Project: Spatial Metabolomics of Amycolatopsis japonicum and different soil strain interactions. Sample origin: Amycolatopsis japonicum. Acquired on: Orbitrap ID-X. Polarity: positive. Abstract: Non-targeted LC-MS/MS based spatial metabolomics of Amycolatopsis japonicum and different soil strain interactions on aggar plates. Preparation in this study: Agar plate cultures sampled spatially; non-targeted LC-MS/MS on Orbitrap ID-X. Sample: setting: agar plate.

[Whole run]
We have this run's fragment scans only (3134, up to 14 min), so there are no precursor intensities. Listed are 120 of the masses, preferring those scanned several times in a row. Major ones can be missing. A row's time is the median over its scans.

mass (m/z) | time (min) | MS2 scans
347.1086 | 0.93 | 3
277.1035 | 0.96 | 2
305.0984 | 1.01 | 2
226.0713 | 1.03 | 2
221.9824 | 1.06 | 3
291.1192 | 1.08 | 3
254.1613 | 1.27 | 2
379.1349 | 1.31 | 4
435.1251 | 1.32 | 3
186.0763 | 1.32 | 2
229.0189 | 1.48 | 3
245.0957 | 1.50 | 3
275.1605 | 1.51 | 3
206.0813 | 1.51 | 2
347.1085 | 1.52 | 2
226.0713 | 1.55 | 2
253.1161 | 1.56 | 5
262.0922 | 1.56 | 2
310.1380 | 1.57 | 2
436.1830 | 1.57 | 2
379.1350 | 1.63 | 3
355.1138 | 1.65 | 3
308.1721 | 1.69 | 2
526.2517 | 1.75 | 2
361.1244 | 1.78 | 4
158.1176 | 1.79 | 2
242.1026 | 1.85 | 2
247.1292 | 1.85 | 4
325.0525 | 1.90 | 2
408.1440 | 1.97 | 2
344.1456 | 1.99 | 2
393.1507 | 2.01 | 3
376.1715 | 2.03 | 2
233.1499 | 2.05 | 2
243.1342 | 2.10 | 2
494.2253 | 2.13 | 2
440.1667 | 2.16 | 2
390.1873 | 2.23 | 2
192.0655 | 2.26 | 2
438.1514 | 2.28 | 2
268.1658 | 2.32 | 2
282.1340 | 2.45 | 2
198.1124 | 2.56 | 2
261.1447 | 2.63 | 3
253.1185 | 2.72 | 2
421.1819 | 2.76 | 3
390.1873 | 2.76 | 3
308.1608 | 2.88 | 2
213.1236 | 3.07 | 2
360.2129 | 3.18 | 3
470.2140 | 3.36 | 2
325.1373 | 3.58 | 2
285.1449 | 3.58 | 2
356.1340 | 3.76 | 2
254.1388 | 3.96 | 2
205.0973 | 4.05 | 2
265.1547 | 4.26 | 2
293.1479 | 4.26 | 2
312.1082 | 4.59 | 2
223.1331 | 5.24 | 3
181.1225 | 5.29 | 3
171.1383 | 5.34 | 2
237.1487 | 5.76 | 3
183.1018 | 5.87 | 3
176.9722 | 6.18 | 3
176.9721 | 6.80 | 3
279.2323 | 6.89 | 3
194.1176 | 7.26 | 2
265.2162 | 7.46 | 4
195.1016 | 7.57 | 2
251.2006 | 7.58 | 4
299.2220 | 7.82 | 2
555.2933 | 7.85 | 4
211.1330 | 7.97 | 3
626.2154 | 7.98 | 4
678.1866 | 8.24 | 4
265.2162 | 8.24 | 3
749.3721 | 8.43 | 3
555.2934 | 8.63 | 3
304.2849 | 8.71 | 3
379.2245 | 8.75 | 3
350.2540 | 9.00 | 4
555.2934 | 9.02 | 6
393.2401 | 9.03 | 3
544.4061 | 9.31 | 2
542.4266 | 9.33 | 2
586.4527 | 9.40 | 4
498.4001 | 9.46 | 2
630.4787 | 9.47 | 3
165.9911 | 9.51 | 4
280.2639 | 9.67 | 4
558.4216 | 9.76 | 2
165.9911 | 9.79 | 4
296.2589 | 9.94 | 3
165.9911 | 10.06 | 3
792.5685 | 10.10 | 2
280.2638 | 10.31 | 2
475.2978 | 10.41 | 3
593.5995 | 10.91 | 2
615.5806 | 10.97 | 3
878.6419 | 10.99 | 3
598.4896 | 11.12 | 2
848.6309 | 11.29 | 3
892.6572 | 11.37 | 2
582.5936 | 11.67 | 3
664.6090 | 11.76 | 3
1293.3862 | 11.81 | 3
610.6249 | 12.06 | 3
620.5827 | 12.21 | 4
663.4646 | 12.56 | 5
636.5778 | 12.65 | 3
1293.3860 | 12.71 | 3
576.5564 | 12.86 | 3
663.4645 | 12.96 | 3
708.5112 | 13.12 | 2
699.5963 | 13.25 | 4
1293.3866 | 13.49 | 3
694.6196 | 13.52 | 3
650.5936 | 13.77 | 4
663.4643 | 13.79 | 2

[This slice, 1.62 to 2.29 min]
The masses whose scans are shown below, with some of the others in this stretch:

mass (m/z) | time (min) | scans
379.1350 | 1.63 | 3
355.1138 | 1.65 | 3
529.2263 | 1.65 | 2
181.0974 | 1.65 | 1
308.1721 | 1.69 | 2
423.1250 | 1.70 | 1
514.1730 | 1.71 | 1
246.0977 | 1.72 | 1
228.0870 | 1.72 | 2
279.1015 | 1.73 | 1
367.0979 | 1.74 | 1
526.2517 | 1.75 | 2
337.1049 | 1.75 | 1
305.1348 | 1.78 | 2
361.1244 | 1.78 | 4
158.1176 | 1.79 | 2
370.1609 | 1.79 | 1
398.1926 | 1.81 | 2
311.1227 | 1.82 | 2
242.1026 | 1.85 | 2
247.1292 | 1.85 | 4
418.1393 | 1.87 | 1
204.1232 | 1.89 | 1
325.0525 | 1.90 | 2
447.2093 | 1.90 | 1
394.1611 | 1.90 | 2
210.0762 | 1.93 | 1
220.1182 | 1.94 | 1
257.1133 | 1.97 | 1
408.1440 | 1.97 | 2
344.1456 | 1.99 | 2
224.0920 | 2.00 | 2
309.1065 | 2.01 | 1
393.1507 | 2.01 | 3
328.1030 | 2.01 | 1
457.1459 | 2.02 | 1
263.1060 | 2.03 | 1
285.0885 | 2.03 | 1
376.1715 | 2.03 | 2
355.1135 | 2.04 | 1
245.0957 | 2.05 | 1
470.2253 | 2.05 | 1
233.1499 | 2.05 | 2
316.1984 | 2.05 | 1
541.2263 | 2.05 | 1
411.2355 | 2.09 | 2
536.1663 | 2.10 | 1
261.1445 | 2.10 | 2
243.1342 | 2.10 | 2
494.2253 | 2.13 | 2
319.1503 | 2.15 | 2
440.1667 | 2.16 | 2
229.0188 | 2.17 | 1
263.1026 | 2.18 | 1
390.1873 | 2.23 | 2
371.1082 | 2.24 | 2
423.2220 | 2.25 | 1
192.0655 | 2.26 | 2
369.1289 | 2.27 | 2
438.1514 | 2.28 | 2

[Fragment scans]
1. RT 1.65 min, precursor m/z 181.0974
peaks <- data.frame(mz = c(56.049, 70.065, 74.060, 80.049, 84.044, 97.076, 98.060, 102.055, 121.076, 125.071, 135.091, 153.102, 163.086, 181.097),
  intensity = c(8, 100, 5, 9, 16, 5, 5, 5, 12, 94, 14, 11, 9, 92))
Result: Ion formula C9H13N2O2+; adduct and structure open.
Annotated peaks:
  56.049 C3H6N+
  70.065 C4H8N+
  74.060 C3H8NO+
  80.049 C5H6N+
  84.044 C4H6NO+ loss of C5H7NO
  97.076 C5H9N2+ loss of C4H4O2
  98.060 C5H8NO+ loss of C4H5NO
  102.055 C4H8NO2+ loss of C5H5N
  121.076 C7H9N2+ loss of C2H4O2
  125.071 C6H9N2O+ loss of C3H4O
  135.091 C8H11N2+ loss of CH2O2
  153.102 C8H13N2O+ loss of CO
  163.086 C9H11N2O+ loss of H2O
  181.097 C9H13N2O2+ (precursor)

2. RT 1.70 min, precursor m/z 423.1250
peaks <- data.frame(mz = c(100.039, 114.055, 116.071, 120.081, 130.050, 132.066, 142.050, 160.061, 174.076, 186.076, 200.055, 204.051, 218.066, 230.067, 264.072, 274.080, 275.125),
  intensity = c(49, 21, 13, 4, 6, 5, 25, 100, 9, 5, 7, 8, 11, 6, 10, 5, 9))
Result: Tentatively COC(=O)CC(C(=O)O)N(CCNC(CC(=O)O)C(=O)O)C(CC(=O)O)C(=O)O or a related isomer (C15H22N2O12, [M+H]+). Class: Carboxylic acids and derivatives.
Structure candidates for C15H22N2O12 [M+H]+, most likely first:
  0.15 COC(=O)CC(C(=O)O)N(CCNC(CC(=O)O)C(=O)O)C(CC(=O)O)C(=O)O
  0.85 not listed
Annotated peaks:
  100.039 C4H6NO2+
  114.055 C5H8NO2+
  116.071 C5H10NO2+
  120.081 C8H10N+
  130.050 C5H8NO3+
  132.066 C5H10NO3+
  142.050 C6H8NO3+
  160.061 C6H10NO4+
  174.076 C7H12NO4+
  186.076 C8H12NO4+
  200.055 C8H10NO5+
  204.051 C7H10NO6+
  218.066 C8H12NO6+
  230.067 C9H12NO6+
  264.072 C9H14NO8+
  275.125 C11H19N2O6+

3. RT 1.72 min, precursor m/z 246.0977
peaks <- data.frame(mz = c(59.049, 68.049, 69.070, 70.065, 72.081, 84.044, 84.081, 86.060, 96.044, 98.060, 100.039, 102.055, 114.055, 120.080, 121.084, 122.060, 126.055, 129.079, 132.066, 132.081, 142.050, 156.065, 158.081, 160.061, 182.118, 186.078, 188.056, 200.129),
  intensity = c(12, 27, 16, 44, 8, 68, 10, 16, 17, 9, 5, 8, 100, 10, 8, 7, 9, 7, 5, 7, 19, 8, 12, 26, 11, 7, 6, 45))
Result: Ion formula probably C10H16NO6+.
Structure candidates for C10H15NO6 [M+H]+, most likely first:
  0.05 O=C1C=CC(OC2OCC(O)C(O)C2O)CN1 (in silico)
  0.04 C=CCOC(=O)NC1C2OCC(O2)C(O)C1O
  0.04 CC(=O)OCC1OC2OC(C)=NC2C(O)C1O
  0.87 not listed
Annotated peaks:
  59.049 C3H7O+
  68.049 C4H6N+
  69.070 C5H9+
  70.065 C4H8N+
  72.081 C4H10N+
  84.044 C4H6NO+
  84.081 C5H10N+
  86.060 C4H8NO+
  96.044 C5H6NO+
  98.060 C5H8NO+
  100.039 C4H6NO2+
  102.055 C4H8NO2+
  114.055 C5H8NO2+
  120.080 C8H10N+
  122.060 C7H8NO+
  126.055 C6H8NO2+
  132.066 C5H10NO3+
  132.081 C9H10N+
  142.050 C6H8NO3+
  156.065 C7H10NO3+ loss of C3H6O3
  158.081 C7H12NO3+ loss of C3H4O3
  160.061 C6H10NO4+ loss of C4H6O2
  188.056 C7H10NO5+ loss of C3H6O

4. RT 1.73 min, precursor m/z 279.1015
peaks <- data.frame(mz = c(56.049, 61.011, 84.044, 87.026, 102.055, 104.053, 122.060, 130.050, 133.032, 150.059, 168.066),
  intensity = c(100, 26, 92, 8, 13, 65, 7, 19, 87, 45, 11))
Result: Level 2: gamma-Glutamylmethionine | C10H18N2O5S | [M+H]+ | CSCCC(N=C(O)CCC(N)C(=O)O)C(=O)O. (Carboxylic acids and derivatives).
Annotated peaks:
  56.049 C3H6N+
  61.011 C2H5S+
  84.044 C4H6NO+
  87.026 C4H7S+
  102.055 C4H8NO2+ from *CCC(N)C(=O)O
  104.053 C4H10NS+
  122.060 C7H8NO+
  130.050 C5H8NO3+
  133.032 C5H9O2S+ from *C(CCSC)C(=O)O
  150.059 C5H12NO2S+
  168.066 C8H10NO3+

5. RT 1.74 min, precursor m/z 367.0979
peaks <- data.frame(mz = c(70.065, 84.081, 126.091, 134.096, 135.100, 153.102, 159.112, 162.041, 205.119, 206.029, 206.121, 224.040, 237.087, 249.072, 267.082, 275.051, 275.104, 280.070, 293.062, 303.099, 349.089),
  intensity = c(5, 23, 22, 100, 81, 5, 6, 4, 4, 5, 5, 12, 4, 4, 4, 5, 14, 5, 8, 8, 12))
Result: By mass alone: 159.112 C7H15N2O2+, 153.102 C8H13N2O+, 134.096 C9H12N+, 126.091 C7H12NO+, 84.081 C5H10N+. Often a marker: 84.081 (lysine or pipecolate immonium); isomers are possible.

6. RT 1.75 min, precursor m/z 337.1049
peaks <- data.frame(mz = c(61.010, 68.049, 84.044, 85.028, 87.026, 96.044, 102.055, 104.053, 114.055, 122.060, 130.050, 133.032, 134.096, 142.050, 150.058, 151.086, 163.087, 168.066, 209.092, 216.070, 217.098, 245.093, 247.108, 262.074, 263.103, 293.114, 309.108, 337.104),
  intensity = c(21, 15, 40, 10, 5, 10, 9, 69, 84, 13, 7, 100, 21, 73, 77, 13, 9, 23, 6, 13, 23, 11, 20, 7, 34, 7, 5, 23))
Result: Ion formula probably C15H17N2O7+. This scan alone may not settle the call.
Annotated peaks:
  68.049 C4H6N+
  84.044 C4H6NO+
  85.028 C4H5O2+
  96.044 C5H6NO+
  102.055 C4H8NO2+
  114.055 C5H8NO2+
  122.060 C7H8NO+
  130.050 C5H8NO3+
  134.096 C9H12N+
  142.050 C6H8NO3+
  151.086 C8H11N2O+
  163.087 C9H11N2O+
  168.066 C8H10NO3+
  209.092 C10H13N2O3+
  217.098 C12H13N2O2+
  245.093 C13H13N2O3+ loss of C2H4O4
  247.108 C13H15N2O3+ loss of C2H2O4
  263.103 C13H15N2O4+ loss of C2H2O3
  293.114 C14H17N2O5+ loss of CO2
  309.108 C14H17N2O6+ loss of CO
  337.104 C15H17N2O7+ (precursor)

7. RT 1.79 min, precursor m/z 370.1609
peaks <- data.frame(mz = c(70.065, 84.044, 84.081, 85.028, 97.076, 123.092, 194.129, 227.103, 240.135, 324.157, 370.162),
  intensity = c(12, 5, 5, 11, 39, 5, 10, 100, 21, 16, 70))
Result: Ion formula probably C16H24N3O7+. Class: Carboxylic acids and derivatives.
Annotated peaks:
  70.065 C4H8N+
  84.044 C4H6NO+
  84.081 C5H10N+
  85.028 C4H5O2+
  97.076 C5H9N2+
  123.092 C7H11N2+
  194.129 C10H16N3O+
  227.103 C10H15N2O4+
  240.135 C11H18N3O3+
  370.162 C16H24N3O7+ (precursor)

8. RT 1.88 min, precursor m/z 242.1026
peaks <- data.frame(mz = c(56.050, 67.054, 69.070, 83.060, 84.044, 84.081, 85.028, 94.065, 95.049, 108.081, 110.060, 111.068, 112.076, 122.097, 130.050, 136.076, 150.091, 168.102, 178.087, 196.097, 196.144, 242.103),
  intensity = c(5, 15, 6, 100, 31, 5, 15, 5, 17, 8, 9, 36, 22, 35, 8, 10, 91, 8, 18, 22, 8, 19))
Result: Ion formula probably C11H16NO5+.
Structure candidates for C11H15NO5 [M+H]+, most likely first:
  0.09 2-(4-ethenyl-2-oxopyrrolidin-1-yl)pentanedioic acid, C=CC1CC(=O)N(C(CCC(=O)O)C(=O)O)C1
  0.05 2-(hex-5-ynoylamino)pentanedioic acid, C#CCCCC(=O)NC(CCC(=O)O)C(=O)O
  0.86 not listed
Annotated peaks:
  56.050 C3H6N+
  67.054 C5H7+
  69.070 C5H9+
  84.044 C4H6NO+
  84.081 C5H10N+
  85.028 C4H5O2+
  94.065 C6H8N+
  95.049 C6H7O+
  108.081 C7H10N+
  110.060 C6H8NO+
  112.076 C6H10NO+
  122.097 C8H12N+
  130.050 C5H8NO3+
  136.076 C8H10NO+
  150.091 C9H12NO+ loss of C2H4O4
  168.102 C9H14NO2+ loss of C2H2O3
  178.087 C10H12NO2+ loss of CH2O2 + H2O
  196.097 C10H14NO3+ loss of CH2O2
  242.103 C11H16NO5+ (precursor)

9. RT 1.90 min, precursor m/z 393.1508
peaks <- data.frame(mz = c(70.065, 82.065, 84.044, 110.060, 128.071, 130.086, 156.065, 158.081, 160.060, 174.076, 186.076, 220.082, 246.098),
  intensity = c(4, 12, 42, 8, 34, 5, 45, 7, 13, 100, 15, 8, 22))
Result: Ion C15H25N2O10+, likely [M+H]+ of C15H24N2O10; structure open. Class: Carboxylic acids and derivatives. This scan alone may not settle the call.
Annotated peaks:
  70.065 C4H8N+
  82.065 C5H8N+
  84.044 C4H6NO+
  110.060 C6H8NO+
  128.071 C6H10NO2+
  130.086 C6H12NO2+
  156.065 C7H10NO3+
  158.081 C7H12NO3+
  160.060 C6H10NO4+
  174.076 C7H12NO4+
  186.076 C8H12NO4+
  220.082 C8H14NO6+
  246.098 C10H16NO6+

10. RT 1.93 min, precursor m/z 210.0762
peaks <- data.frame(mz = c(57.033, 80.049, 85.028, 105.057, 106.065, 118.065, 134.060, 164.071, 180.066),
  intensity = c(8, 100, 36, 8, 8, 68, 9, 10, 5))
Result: Ion formula C10H12NO4+; adduct and structure open. Possibly formed in the source.
Annotated peaks:
  57.033 C3H5O+
  80.049 C5H6N+
  85.028 C4H5O2+
  106.065 C7H8N+
  118.065 C8H8N+ loss of C2H4O4
  134.060 C8H8NO+ loss of C2H4O3
  164.071 C9H10NO2+ loss of CH2O2
  180.066 C9H10NO3+ loss of CH2O

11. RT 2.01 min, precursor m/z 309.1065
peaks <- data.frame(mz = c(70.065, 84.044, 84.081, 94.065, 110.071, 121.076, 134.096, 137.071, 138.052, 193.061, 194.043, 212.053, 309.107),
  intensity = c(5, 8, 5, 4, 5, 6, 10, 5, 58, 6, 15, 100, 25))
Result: Ion C12H18N2NaO6+, likely [M+Na]+ of C12H18N2O6; structure open. Class: Carboxylic acids and derivatives.
Structure candidates for C12H18N2O6 [M+Na]+, most likely first:
  0.21 CC(=O)NC(CCC(=O)O)C(=O)N1CCCC1C(=O)O (in silico)
  0.79 not listed
Annotated peaks:
  70.065 C4H8N+
  84.044 C4H6NO+
  84.081 C5H10N+
  94.065 C6H8N+
  121.076 C7H9N2+
  134.096 C9H12N+
  137.071 C7H9N2O+
  138.052 C5H9NNaO2+
  193.061 C9H9N2O3+
  194.043 C7H9NNaO4+
  212.053 C7H11NNaO5+ loss of C5H7NO
  309.107 C12H18N2NaO6+ (precursor)

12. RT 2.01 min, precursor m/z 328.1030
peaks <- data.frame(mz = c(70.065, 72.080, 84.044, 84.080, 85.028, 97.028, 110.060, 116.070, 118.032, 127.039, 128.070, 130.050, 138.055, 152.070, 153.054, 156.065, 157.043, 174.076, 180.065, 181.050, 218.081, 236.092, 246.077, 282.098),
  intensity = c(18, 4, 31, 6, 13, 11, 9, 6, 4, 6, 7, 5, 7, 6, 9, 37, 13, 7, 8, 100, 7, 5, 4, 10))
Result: Ion C14H18NO8+, likely [M+H]+ of C14H17NO8; structure open. Class: Carboxylic acids and derivatives.
Annotated peaks:
  70.065 C4H8N+
  72.080 C4H10N+
  84.044 C4H6NO+
  84.080 C5H10N+
  85.028 C4H5O2+
  97.028 C5H5O2+
  110.060 C6H8NO+
  116.070 C5H10NO2+
  127.039 C6H7O3+
  128.070 C6H10NO2+
  130.050 C5H8NO3+
  138.055 C7H8NO2+
  152.070 C8H10NO2+
  153.054 C8H9O3+
  156.065 C7H10NO3+
  174.076 C7H12NO4+
  180.065 C9H10NO3+
  181.050 C9H9O4+
  218.081 C12H12NO3+
  236.092 C12H14NO4+ loss of C2H4O4
  246.077 C13H12NO4+
  282.098 C13H16NO6+ loss of CH2O2

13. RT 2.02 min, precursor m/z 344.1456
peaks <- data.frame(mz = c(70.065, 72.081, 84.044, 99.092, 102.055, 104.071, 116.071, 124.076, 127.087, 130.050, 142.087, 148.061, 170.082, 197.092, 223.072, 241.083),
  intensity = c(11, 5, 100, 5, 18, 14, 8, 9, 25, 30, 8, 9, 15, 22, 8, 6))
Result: Ion formula C14H22N3O7+; adduct and structure open. Class: Carboxylic acids and derivatives.
Annotated peaks:
  70.065 C4H8N+
  72.081 C4H10N+
  84.044 C4H6NO+
  99.092 C5H11N2+
  102.055 C4H8NO2+
  104.071 C4H10NO2+
  116.071 C5H10NO2+
  124.076 C7H10NO+
  127.087 C6H11N2O+
  130.050 C5H8NO3+
  142.087 C7H12NO2+
  148.061 C5H10NO4+
  170.082 C8H12NO3+
  197.092 C9H13N2O3+
  223.072 C10H11N2O4+
  241.083 C10H13N2O5+

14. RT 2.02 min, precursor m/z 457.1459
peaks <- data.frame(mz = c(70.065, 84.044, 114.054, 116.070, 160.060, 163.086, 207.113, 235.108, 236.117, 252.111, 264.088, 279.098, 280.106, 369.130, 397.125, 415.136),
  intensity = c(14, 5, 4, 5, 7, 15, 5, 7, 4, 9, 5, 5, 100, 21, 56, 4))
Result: Losses from the precursor: C2H4O2 to 397.125. By mass alone: 160.060 C6H10NO4+, 116.070 C5H10NO2+, 70.065 C4H8N+.

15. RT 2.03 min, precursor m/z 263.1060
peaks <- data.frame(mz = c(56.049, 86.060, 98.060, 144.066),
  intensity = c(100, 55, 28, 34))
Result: Ion formula C10H19N2O4S+; adduct and structure open. Class: Carboxylic acids and derivatives.
Annotated peaks:
  56.049 C3H6N+
  86.060 C4H8NO+
  98.060 C5H8NO+
  144.066 C6H10NO3+

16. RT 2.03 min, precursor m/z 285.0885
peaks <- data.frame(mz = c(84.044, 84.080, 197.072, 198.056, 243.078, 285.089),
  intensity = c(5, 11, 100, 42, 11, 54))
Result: [M+Na]+ of C10H18N2O4S; best candidate, uncertain: 2-acetamido-4-(2-acetamidoethylsulfanyl)butanoic acid, CC(=O)NCCSCCC(NC(C)=O)C(=O)O. Class: Carboxylic acids and derivatives. Another ion of the same compound would help confirm this.
Annotated peaks:
  84.044 C4H6NO+
  84.080 C5H10N+
  197.072 C7H14N2NaOS+ loss of C3H4O3
  198.056 C7H13NNaO2S+ loss of C3H5NO2
  243.078 C8H16N2NaO3S+ loss of C2H2O
  285.089 C10H18N2NaO4S+ (precursor)

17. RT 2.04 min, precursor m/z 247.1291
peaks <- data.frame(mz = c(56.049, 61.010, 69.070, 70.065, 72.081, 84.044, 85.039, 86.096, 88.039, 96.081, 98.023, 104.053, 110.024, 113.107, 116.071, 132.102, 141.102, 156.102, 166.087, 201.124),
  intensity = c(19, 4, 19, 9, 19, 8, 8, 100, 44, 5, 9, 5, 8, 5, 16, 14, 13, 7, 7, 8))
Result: Level 3: C10H18N2O5 | [M+H]+ | aspartylleucine or isomer | CC(C)CC(NC(=O)C(N)CC(=O)O)C(=O)O. Compound class: Organic acids and derivatives / Carboxylic acids and derivatives.
Annotated peaks:
  56.049 C3H6N+
  69.070 C5H9+
  70.065 C4H8N+
  72.081 C4H10N+
  84.044 C4H6NO+
  85.039 C3H5N2O+
  86.096 C5H12N+
  88.039 C3H6NO2+
  98.023 C4H4NO2+
  110.024 C5H4NO2+
  113.107 C6H13N2+
  116.071 C5H10NO2+
  132.102 C6H14NO2+
  141.102 C7H13N2O+
  156.102 C8H14NO2+ loss of C2H5NO3
  166.087 C9H12NO2+
  201.124 C9H17N2O3+ loss of CH2O2

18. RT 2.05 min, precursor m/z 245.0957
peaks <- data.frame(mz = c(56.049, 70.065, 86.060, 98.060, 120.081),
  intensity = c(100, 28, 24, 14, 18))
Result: Ion formula C10H17N2O3S+; adduct and structure open.
Structure candidates for C10H16N2O3S [M+H]+, most likely first:
  0.20 Cyclo(L-Pro-OMet), C[S+]([O-])CCC1NC(=O)C2CCCN2C1=O
  0.04 CSCCC1NC(=O)C2CC(O)CN2C1=O
  0.76 not listed
Annotated peaks:
  56.049 C3H6N+
  70.065 C4H8N+
  86.060 C4H8NO+
  98.060 C5H8NO+
  120.081 C8H10N+

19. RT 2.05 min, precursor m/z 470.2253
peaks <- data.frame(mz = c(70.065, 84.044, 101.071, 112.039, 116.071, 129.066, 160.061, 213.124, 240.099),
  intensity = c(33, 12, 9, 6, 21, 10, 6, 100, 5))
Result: Ion formula C20H32N5O8+; adduct and structure open. Class: Polypeptides.
Annotated peaks:
  70.065 C4H8N+
  84.044 C4H6NO+
  101.071 C4H9N2O+
  112.039 C5H6NO2+
  116.071 C5H10NO2+
  129.066 C5H9N2O2+
  160.061 C6H10NO4+
  213.124 C10H17N2O3+

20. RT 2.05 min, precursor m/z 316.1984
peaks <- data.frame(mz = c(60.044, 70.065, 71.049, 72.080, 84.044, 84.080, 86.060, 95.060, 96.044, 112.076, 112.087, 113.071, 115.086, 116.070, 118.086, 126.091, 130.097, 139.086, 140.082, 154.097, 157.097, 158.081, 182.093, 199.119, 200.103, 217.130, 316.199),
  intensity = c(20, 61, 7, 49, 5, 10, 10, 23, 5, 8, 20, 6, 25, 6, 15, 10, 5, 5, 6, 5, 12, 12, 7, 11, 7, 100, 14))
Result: Ion C13H26N5O4+, likely [M+H]+ of C13H25N5O4; structure open. Class: Carboxylic acids and derivatives.
Structure candidates for C13H25N5O4 [M+H]+, most likely first:
  0.20 CC(=O)NC(CCCN=C(N)N)C(=O)NC(C(=O)O)C(C)C
  0.80 not listed
Annotated peaks:
  60.044 C2H6NO+
  70.065 C4H8N+
  71.049 C4H7O+
  72.080 C4H10N+
  84.044 C4H6NO+
  84.080 C5H10N+
  86.060 C4H8NO+
  95.060 C5H7N2+
  96.044 C5H6NO+
  112.076 C6H10NO+
  112.087 C5H10N3+
  113.071 C5H9N2O+
  115.086 C5H11N2O+
  116.070 C5H10NO2+
  118.086 C5H12NO2+
  126.091 C7H12NO+
  130.097 C5H12N3O+
  139.086 C7H11N2O+
  140.082 C6H10N3O+
  154.097 C7H12N3O+
  157.097 C7H13N2O2+
  158.081 C7H12NO3+
  182.093 C8H12N3O2+
  199.119 C8H15N4O2+
  200.103 C8H14N3O3+
  217.130 C8H17N4O3+ loss of C5H9NO
  316.199 C13H26N5O4+ (precursor)

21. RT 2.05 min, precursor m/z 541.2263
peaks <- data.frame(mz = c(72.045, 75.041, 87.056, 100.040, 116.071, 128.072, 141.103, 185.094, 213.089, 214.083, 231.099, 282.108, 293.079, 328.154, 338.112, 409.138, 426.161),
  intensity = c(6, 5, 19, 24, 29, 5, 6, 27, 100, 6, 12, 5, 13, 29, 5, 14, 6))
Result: By mass alone: 141.103 C7H13N2O+, 100.040 C4H6NO2+, 87.056 C3H7N2O+, 72.045 C3H6NO+.

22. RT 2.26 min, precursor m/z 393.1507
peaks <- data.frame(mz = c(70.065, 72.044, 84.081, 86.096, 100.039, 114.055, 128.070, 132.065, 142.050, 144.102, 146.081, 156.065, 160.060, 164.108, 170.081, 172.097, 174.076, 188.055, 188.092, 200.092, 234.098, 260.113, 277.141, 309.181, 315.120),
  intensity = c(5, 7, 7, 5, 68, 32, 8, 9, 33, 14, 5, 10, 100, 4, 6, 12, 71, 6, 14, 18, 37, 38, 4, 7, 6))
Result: Ion C15H25N2O10+, likely [M+H]+ of C15H24N2O10; structure open. Class: Carboxylic acids and derivatives.
Annotated peaks:
  70.065 C4H8N+
  72.044 C3H6NO+
  84.081 C5H10N+
  86.096 C5H12N+
  100.039 C4H6NO2+
  114.055 C5H8NO2+
  128.070 C6H10NO2+
  132.065 C5H10NO3+
  142.050 C6H8NO3+
  144.102 C7H14NO2+
  146.081 C6H12NO3+
  156.065 C7H10NO3+
  160.060 C6H10NO4+
  164.108 C10H14NO+
  170.081 C8H12NO3+
  172.097 C8H14NO3+
  174.076 C7H12NO4+
  188.055 C7H10NO5+
  188.092 C8H14NO4+
  200.092 C9H14NO4+
  234.098 C9H16NO6+
  260.113 C11H18NO6+

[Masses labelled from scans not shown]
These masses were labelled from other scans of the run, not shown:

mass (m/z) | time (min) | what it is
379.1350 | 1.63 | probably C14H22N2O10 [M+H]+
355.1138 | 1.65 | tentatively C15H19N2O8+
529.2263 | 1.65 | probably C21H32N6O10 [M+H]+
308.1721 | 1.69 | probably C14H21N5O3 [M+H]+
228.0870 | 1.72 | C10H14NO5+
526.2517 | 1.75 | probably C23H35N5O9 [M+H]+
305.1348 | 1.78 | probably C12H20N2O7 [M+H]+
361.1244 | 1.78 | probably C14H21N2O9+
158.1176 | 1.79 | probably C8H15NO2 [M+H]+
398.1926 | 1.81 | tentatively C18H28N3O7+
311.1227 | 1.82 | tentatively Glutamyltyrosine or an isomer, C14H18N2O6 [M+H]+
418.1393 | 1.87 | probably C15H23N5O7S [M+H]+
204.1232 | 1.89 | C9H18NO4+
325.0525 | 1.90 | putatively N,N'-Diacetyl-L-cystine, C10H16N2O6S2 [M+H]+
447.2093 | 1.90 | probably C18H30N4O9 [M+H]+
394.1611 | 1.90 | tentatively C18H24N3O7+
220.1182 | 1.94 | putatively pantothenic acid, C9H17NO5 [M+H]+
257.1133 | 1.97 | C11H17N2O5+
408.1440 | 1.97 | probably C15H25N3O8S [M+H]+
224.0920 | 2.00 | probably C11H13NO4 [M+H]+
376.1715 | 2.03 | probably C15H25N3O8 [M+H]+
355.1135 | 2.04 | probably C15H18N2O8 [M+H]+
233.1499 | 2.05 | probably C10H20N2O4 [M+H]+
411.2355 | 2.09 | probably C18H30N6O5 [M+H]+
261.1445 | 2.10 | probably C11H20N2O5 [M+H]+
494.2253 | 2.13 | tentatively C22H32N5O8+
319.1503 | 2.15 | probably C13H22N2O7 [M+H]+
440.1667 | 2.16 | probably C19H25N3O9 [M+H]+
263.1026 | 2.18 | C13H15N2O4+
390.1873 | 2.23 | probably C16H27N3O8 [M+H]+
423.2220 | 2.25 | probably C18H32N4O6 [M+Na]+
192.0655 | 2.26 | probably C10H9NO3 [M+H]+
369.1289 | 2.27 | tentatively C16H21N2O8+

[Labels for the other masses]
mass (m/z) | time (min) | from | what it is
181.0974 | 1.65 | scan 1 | C9H13N2O2+
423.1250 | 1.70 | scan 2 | tentatively COC(=O)CC(C(=O)O)N(CCNC(CC(=O)O)C(=O)O)C(CC(=O)O)C(=O)O or an isomer, C15H22N2O12 [M+H]+
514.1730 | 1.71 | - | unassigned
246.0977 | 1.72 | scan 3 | tentatively C10H16NO6+
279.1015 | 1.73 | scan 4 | putatively gamma-Glutamylmethionine, C10H18N2O5S [M+H]+
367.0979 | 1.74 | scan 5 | unassigned
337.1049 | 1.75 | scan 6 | tentatively C15H17N2O7+
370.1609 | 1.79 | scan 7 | tentatively C16H24N3O7+
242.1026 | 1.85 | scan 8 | tentatively C11H16NO5+
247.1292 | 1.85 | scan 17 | tentatively aspartylleucine or an isomer, C10H18N2O5 [M+H]+
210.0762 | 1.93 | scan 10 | C10H12NO4+
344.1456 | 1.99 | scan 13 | C14H22N3O7+
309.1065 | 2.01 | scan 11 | probably C12H18N2O6 [M+Na]+
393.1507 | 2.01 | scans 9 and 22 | probably C15H24N2O10 [M+H]+
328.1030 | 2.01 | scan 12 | probably C14H17NO8 [M+H]+
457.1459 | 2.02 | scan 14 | unassigned
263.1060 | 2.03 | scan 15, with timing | probably [M+H]+ of the molecule that gives 285.0885 (C10H18N2O4S)
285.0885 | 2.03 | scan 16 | tentatively 2-acetamido-4-(2-acetamidoethylsulfanyl)butanoic acid, C10H18N2O4S [M+Na]+
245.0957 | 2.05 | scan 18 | C10H17N2O3S+
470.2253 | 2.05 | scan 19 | C20H32N5O8+
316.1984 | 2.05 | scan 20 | probably C13H25N5O4 [M+H]+
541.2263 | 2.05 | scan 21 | unassigned
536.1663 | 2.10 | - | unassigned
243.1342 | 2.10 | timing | probably [M+H-H2O]+ of the molecule that gives 261.1445 (C11H20N2O5)
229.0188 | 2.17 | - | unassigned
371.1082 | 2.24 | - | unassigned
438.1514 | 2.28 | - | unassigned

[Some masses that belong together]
- At 2.03 min, 2 masses probably come from one molecule, tentatively 2-acetamido-4-(2-acetamidoethylsulfanyl)butanoic acid (C10H18N2O4S): 285.0885 [M+Na]+ and 263.1060 [M+H]+.
- At 2.10 min, 2 masses probably come from one molecule, C11H20N2O5: 261.1445 [M+H]+ and 243.1342 [M+H-H2O]+.